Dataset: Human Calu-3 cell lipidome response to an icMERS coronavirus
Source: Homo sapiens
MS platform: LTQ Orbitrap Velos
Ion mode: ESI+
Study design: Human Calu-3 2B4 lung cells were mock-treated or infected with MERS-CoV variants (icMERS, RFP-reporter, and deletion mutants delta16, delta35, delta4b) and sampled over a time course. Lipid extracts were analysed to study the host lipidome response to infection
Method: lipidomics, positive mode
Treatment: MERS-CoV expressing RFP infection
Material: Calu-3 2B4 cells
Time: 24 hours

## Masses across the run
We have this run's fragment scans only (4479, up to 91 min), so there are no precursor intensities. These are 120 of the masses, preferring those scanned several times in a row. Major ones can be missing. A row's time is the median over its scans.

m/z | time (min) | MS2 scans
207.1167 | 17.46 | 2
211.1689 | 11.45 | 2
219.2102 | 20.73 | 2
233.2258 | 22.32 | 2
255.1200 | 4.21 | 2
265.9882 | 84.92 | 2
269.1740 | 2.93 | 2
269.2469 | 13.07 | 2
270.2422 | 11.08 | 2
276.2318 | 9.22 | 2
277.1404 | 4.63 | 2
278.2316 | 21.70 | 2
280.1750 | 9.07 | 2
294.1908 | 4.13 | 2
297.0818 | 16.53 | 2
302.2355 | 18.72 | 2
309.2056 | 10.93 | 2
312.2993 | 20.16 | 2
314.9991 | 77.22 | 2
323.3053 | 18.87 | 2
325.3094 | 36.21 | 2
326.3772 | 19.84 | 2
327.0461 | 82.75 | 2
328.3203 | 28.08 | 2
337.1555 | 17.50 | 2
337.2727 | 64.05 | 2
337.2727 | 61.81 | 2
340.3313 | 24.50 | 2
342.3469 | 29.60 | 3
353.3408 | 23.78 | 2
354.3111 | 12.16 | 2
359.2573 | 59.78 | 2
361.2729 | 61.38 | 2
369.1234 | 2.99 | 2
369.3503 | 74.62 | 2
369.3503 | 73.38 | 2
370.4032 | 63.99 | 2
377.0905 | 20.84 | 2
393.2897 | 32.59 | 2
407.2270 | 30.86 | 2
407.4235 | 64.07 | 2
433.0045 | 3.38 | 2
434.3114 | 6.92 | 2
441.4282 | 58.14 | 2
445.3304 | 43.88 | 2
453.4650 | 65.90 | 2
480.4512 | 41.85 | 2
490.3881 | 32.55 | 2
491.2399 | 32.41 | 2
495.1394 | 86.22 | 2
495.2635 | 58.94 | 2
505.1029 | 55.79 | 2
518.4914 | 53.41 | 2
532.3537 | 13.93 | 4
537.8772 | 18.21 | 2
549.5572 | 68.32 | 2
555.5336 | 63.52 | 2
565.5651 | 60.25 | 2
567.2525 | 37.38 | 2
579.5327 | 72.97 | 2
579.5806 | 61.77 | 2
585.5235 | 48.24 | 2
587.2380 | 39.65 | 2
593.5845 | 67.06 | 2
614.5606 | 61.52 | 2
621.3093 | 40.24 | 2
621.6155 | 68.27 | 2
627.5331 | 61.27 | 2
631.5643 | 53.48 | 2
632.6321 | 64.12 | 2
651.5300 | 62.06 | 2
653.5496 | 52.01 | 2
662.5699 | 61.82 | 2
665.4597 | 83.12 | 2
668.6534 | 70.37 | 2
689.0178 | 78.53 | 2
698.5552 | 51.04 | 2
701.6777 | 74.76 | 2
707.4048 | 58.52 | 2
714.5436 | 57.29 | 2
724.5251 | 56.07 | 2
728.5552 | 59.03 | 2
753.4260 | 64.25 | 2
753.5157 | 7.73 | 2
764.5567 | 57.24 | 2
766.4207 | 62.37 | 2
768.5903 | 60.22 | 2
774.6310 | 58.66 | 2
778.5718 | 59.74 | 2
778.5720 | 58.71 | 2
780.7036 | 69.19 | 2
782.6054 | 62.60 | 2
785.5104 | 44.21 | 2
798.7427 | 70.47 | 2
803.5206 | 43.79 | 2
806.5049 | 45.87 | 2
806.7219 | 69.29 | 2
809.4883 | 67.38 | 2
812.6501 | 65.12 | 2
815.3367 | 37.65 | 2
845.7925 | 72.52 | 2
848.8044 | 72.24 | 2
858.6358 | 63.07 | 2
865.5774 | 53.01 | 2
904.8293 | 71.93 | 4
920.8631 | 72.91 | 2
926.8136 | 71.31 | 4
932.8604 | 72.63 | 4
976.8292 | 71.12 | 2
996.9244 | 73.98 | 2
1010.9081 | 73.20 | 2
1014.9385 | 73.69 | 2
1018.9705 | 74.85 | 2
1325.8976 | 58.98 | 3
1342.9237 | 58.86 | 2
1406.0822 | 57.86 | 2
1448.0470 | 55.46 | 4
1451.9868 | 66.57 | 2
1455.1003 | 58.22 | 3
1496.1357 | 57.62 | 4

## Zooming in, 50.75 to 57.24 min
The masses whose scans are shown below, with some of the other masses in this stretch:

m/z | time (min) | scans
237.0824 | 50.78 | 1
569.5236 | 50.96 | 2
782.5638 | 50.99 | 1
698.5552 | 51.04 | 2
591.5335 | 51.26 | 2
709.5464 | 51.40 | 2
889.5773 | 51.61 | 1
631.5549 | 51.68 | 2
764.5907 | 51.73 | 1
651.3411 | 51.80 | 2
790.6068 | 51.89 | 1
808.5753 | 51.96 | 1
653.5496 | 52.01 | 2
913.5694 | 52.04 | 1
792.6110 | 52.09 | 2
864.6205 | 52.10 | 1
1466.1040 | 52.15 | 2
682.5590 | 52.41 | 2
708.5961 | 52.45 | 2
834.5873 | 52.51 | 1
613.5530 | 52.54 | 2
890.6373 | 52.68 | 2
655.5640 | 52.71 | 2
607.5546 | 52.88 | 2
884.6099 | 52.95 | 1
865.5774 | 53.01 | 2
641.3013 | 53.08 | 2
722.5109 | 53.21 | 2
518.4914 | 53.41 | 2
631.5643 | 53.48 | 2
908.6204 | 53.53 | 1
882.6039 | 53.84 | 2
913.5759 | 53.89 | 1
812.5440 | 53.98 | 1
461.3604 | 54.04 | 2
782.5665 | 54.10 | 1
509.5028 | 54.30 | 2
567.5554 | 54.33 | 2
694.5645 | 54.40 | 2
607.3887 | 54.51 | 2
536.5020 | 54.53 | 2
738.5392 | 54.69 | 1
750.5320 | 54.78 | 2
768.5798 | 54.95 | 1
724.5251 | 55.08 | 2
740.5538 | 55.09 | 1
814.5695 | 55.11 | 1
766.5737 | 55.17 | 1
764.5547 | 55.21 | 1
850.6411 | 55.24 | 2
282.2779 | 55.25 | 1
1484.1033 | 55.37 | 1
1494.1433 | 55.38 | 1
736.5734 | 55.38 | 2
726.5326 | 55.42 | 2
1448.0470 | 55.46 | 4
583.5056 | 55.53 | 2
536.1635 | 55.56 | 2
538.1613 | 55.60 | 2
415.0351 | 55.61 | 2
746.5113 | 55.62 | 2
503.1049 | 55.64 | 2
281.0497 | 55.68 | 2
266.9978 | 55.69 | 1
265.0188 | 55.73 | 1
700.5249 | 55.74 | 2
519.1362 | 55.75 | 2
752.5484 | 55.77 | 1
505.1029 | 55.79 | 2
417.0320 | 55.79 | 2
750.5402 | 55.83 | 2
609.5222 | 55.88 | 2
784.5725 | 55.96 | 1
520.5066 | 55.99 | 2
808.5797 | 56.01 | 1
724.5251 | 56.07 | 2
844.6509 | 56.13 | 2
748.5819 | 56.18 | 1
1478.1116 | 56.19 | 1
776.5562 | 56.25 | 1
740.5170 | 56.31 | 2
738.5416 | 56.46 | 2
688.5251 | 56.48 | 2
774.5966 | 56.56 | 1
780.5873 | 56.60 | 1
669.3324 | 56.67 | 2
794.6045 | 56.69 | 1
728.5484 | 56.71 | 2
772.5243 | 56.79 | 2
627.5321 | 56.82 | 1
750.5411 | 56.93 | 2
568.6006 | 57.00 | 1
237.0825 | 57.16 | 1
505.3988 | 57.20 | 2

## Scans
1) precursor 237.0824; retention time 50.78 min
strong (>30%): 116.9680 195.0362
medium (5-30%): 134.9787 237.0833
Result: Reads as inorganic or metal-containing ion.

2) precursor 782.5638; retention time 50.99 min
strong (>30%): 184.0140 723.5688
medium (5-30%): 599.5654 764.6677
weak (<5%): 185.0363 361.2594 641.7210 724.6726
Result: A weak lead: PC 34:1, C42H82NO8P, [M+Na]+. This ion alone may not settle the call.
Peak assignments:
- 723.5688 C41H81NaO6P+ (loss of CHNO2)
- 184.0140 C5H8NNaO3P+

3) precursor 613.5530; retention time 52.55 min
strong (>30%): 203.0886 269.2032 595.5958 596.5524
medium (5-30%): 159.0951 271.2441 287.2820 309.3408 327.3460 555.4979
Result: Tentative composition C41H73O3+. This scan alone may not settle the call. Much of the strong signal is not assigned to this ion.

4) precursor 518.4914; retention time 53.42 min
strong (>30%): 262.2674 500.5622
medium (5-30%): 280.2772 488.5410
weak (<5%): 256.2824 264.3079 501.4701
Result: Composition C34H64NO2+; not identified further. This scan alone may not settle the call.

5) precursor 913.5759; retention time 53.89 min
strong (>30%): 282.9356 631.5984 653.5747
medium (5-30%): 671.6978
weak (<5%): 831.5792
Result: Tentative composition C47H87NaO13P+. This scan alone may not settle the call.
Peak assignments:
- 631.5984 C40H80NaO3+

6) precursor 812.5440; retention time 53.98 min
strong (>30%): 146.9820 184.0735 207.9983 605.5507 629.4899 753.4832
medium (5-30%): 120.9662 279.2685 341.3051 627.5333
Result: Likely the lipid PS 38:4 (C44H78NO10P, [M+H]+). This scan alone may not settle the call.
Peak assignments:
- 629.4899 C36H70O6P+ (loss of C8H9NO4)
- 627.5333 C41H71O4+ (loss of C3H8NO6P)
- 605.5507 C39H73O4+
- 341.3051 C21H41O3+
- 279.2685 C19H35O+
- 184.0735 C5H15NO4P+

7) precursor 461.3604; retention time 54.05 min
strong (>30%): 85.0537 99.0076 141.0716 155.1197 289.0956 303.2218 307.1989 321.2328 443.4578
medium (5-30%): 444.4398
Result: Composition C29H49O4+; not identified further. This scan alone may not settle the call. Much of the strong signal is not assigned to this ion.

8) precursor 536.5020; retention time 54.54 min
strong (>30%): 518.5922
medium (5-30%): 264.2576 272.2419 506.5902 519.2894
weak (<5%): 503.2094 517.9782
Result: Composition C34H66NO3+; not identified further. This scan alone may not settle the call. Much of the strong signal is not assigned to this ion.

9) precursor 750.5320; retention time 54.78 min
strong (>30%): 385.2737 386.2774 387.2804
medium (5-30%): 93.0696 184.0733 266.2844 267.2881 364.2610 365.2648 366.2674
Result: Fragments with one fitting formula: 93.0696 C7H9+.

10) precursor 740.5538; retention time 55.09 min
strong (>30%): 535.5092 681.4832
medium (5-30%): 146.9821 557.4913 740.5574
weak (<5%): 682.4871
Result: A weak lead: PC O-32:1, C40H80NO7P, [M+Na]+.
Peak assignments:
- 740.5574 C40H80NNaO7P+ precursor
- 681.4832 C37H71NaO7P+ (loss of C3H9N)
- 535.5092 C35H67O3+
- 146.9821 C2H5NaO4P+

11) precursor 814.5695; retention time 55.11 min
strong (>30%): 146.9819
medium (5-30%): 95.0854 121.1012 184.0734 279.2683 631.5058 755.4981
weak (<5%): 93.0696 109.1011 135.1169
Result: Likely the lipid PC O-38:6 (C46H82NO7P, [M+Na]+).
Peak assignments:
- 755.4981 C43H73NaO7P+ (loss of C3H9N)
- 279.2683 C19H35O+
- 146.9819 C2H5NaO4P+
- 121.1012 C9H13+
- 109.1011 C8H13+
- 95.0854 C7H11+
- 93.0696 C7H9+

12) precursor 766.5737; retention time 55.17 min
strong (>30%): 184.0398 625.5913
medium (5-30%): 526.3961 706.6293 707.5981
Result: A weak lead: PC 36:3, C44H82NO8P, [M+H-H2O]+. This scan alone may not settle the call.
Peak assignments:
- 625.5913 C43H77O2+ (loss of CH4NO5P)
- 184.0398 C11H6NO2+

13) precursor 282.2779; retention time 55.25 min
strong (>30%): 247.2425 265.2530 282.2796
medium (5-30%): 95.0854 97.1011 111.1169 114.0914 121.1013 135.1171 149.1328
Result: A weak lead: FA 18:1 amide, C18H35NO, [M+H]+.
Peak assignments:
- 282.2796 C18H36NO+ precursor
- 265.2530 C18H33O+ (loss of NH3)
- 247.2425 C18H31+ (loss of H2O + NH3)
- 149.1328 C11H17+
- 135.1171 C10H15+
- 121.1013 C9H13+
- 114.0914 C6H12NO+ (loss of C12H24)
- 111.1169 C8H15+ (loss of C10H21NO)
- 97.1011 C7H13+ (loss of C11H23NO)
- 95.0854 C7H11+ (loss of C11H25NO)

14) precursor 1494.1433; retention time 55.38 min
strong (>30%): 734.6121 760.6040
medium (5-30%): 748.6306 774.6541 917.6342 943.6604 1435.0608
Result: Tentative composition C80H164N2NaO16P2+. This ion alone may not settle the call. Much of the strong signal is not assigned to this ion.

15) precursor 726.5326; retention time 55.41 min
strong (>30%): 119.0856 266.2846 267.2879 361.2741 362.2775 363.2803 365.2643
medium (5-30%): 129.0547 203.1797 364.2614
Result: Tentative composition C41H75NO7P+. What was isolated is the M+2 isotope of that ion.

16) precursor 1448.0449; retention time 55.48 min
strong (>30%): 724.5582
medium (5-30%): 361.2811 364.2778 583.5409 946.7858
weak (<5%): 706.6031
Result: Tentative composition C82H149N2O14P2+. This ion alone may not settle the call. Much of the strong signal is not assigned to this ion.

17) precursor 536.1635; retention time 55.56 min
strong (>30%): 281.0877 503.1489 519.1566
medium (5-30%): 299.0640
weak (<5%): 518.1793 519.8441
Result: Reads as siloxane background ion. This scan alone may not settle the call.

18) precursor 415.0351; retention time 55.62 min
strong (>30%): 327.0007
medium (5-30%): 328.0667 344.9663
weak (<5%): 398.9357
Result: Reads as inorganic or metal-containing ion. This scan alone may not settle the call.

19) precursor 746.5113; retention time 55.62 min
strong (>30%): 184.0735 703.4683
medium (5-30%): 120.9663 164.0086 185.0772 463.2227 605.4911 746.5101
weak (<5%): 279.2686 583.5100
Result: Tentative composition C41H74NNaO7P+. Class: Glycerophospholipids.
Peak assignments:
- 746.5101 C41H74NNaO7P+ precursor
- 703.4683 C39H69NaO7P+ (loss of C2H5N)
- 583.5100 C39H67O3+ (loss of C2H7NNaO4P)
- 463.2227 C23H37NaO6P+
- 279.2686 C19H35O+
- 164.0086 C2H8NNaO4P+

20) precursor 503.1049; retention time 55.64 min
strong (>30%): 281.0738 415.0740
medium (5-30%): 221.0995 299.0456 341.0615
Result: Reads as siloxane background ion. This scan alone may not settle the call.

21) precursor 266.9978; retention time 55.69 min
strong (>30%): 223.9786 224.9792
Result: Reads as inorganic or metal-containing ion. This scan alone may not settle the call.

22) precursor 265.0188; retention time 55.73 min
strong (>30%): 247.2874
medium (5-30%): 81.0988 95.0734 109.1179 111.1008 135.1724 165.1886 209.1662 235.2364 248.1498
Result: Reads as inorganic or metal-containing ion. This scan alone may not settle the call.

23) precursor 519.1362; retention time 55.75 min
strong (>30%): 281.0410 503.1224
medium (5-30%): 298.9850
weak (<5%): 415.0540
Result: Reads as siloxane background ion. This scan alone may not settle the call.

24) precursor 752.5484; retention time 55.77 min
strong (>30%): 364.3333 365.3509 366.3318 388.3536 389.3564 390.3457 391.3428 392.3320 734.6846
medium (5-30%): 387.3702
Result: Tentative composition C43H77NO7P+. What was isolated is the M+2 isotope of that ion.

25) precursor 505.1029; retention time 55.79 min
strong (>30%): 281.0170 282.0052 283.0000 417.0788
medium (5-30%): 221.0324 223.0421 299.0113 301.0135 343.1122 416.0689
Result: Reads as siloxane background ion. This scan alone may not settle the call.

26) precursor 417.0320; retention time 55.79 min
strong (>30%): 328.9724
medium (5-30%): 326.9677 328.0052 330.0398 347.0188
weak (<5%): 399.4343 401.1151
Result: Reads as inorganic or metal-containing ion. This scan alone may not settle the call.

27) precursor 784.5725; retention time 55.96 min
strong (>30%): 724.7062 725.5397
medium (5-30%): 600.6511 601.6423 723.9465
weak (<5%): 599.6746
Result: Tentative composition C42H82NNaO8P+. What was isolated is the M+2 isotope of that ion.

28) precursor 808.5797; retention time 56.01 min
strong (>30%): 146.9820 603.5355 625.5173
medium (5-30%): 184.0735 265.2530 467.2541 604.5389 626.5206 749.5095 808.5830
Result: Composition C44H84NNaO8P+; not identified further. Class: Glycerophospholipids.
Peak assignments:
- 808.5830 C44H84NNaO8P+ precursor
- 749.5095 C41H75NaO8P+ (loss of C3H9N)
- 467.2541 C23H41NaO6P+
- 265.2530 C18H33O+
- 146.9820 C2H5NaO4P+

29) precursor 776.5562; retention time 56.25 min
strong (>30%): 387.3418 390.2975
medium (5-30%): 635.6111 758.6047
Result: Composition C45H79NO7P+; not identified further. This scan alone may not settle the call.

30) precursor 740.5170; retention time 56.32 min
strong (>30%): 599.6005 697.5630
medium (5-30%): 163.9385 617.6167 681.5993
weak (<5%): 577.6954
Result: Composition C39H76NNaO8P+; not identified further. This scan alone may not settle the call. Much of the strong signal is not assigned to this ion.

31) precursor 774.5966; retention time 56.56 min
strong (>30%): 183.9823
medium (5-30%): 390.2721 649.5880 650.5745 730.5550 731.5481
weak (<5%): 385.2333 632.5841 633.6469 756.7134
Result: Tentative composition C43H85NO8P+. This scan alone may not settle the call. Much of the strong signal is not assigned to this ion.

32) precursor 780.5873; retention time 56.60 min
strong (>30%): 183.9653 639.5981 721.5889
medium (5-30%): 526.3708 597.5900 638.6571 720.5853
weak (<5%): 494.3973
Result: Likely the lipid PE 40:3 (C45H84NO8P, [M+H-H2O]+).
Peak assignments:
- 721.5889 C44H82O5P+ (loss of CHNO2)
- 183.9653 C2H3NO7P+

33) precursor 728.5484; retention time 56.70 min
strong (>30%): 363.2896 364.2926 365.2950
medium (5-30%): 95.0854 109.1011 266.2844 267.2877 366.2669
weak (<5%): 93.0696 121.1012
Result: Fragments with one fitting formula: 109.1011 C8H13+, 95.0854 C7H11+.

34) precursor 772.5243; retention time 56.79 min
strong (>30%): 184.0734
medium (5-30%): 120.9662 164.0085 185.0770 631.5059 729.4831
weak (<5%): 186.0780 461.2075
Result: Tentative composition C43H76NNaO7P+. Class: Glycerophospholipids.
Peak assignments:
- 729.4831 C41H71NaO7P+ (loss of C2H5N)
- 631.5059 C41H68NaO3+ (loss of C2H8NO4P)
- 164.0085 C2H8NNaO4P+

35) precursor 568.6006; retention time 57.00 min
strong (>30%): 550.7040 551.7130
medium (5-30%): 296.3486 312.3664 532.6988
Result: Composition C37H78NO2+; not identified further. This scan alone may not settle the call.

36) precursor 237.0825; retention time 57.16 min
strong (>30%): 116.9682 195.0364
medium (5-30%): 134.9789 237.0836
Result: Reads as inorganic or metal-containing ion.

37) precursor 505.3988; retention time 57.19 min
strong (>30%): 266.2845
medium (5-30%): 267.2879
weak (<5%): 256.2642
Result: Tentative composition C30H53N2O4+. This scan alone may not settle the call.
Peak assignments:
- 266.2845 C18H36N+
- 256.2642 C16H34NO+

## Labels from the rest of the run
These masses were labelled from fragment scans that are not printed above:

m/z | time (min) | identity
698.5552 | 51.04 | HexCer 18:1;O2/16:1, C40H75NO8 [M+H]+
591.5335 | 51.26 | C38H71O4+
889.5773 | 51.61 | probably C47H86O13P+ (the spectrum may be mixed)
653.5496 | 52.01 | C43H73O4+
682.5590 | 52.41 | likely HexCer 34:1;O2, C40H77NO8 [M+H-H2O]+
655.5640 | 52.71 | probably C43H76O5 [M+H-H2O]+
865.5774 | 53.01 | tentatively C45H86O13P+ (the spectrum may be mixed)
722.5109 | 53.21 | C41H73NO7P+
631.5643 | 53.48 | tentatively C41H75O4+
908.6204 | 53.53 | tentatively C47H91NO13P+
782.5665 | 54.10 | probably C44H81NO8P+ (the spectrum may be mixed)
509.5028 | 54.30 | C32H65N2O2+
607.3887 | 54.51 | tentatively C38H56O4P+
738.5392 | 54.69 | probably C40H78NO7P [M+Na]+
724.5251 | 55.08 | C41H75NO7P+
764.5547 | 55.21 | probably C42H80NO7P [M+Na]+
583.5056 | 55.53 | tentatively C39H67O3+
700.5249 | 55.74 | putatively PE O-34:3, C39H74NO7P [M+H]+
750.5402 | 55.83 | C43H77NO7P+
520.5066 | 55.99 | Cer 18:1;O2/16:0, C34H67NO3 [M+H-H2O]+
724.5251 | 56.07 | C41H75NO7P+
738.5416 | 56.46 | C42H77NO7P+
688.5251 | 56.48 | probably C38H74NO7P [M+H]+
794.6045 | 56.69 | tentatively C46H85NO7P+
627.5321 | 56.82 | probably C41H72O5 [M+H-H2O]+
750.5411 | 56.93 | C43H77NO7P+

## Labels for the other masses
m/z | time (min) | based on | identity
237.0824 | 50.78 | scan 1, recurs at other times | probably an inorganic or metal-containing ion (perhaps background, or a peak's tail)
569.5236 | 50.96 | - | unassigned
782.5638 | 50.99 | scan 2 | tentatively PC 34:1, C42H82NO8P [M+Na]+
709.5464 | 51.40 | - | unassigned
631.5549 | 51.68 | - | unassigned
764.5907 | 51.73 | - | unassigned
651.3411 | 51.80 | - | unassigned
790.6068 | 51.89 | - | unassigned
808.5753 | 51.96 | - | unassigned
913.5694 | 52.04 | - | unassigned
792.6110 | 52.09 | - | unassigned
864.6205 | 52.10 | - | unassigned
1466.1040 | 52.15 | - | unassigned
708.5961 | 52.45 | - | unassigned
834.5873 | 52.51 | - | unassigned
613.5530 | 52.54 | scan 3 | tentatively C41H73O3+ (the spectrum may be mixed)
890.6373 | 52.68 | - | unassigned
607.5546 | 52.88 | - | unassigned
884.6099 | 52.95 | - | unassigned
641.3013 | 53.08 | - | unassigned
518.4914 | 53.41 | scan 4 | probably C34H64NO2+
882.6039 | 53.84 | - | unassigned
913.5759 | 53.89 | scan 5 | tentatively C47H87NaO13P+
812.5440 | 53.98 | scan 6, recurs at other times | likely PS 38:4, C44H78NO10P [M+H]+ (perhaps background, or a peak's tail)
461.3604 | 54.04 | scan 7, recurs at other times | probably C29H49O4+ (the spectrum may be mixed) (perhaps background, or a peak's tail)
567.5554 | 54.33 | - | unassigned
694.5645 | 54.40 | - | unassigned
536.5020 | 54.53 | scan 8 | probably C34H66NO3+ (the spectrum may be mixed)
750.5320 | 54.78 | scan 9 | unassigned
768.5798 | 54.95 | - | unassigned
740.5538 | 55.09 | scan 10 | tentatively PC O-32:1, C40H80NO7P [M+Na]+
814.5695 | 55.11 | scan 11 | likely PC O-38:6, C46H82NO7P [M+Na]+
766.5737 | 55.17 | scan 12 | tentatively PC 36:3, C44H82NO8P [M+H-H2O]+
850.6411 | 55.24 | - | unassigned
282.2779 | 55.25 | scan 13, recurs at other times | tentatively FA 18:1 amide, C18H35NO [M+H]+, usually a lab contaminant (perhaps background, or a peak's tail)
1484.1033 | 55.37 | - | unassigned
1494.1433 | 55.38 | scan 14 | tentatively C80H164N2NaO16P2+ (the spectrum may be mixed)
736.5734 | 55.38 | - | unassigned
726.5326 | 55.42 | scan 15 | perhaps an isotope peak of C41H75NO7P+
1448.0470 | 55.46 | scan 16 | tentatively C82H149N2O14P2+ (the spectrum may be mixed)
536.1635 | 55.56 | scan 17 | probably a siloxane background ion
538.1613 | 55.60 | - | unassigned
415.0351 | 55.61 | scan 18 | probably an inorganic or metal-containing ion
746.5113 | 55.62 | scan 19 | tentatively C41H74NNaO7P+
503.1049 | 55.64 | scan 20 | probably a siloxane background ion
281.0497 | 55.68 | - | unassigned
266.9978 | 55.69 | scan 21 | probably an inorganic or metal-containing ion
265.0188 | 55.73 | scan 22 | probably an inorganic or metal-containing ion
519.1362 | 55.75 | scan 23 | probably a siloxane background ion
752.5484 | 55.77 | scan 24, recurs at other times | perhaps an isotope peak of C43H77NO7P+ (perhaps background, or a peak's tail)
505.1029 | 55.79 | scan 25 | probably a siloxane background ion
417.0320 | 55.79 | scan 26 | probably an inorganic or metal-containing ion
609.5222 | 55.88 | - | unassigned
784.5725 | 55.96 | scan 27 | perhaps an isotope peak of C42H82NNaO8P+
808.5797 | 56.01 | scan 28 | C44H84NNaO8P+
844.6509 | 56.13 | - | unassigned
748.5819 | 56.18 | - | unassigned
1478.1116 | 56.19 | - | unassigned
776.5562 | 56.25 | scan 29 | probably C45H79NO7P+
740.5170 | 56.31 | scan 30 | probably C39H76NNaO8P+ (the spectrum may be mixed)
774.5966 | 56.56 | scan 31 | tentatively C43H85NO8P+ (the spectrum may be mixed)
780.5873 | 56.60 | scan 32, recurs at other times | likely PE 40:3, C45H84NO8P [M+H-H2O]+ (perhaps background, or a peak's tail)
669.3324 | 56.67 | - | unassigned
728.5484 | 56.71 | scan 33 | unassigned
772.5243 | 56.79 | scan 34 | tentatively C43H76NNaO7P+
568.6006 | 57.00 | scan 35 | probably C37H78NO2+
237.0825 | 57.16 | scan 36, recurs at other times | probably an inorganic or metal-containing ion (perhaps background, or a peak's tail)
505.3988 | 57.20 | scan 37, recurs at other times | tentatively C30H53N2O4+ (perhaps background, or a peak's tail)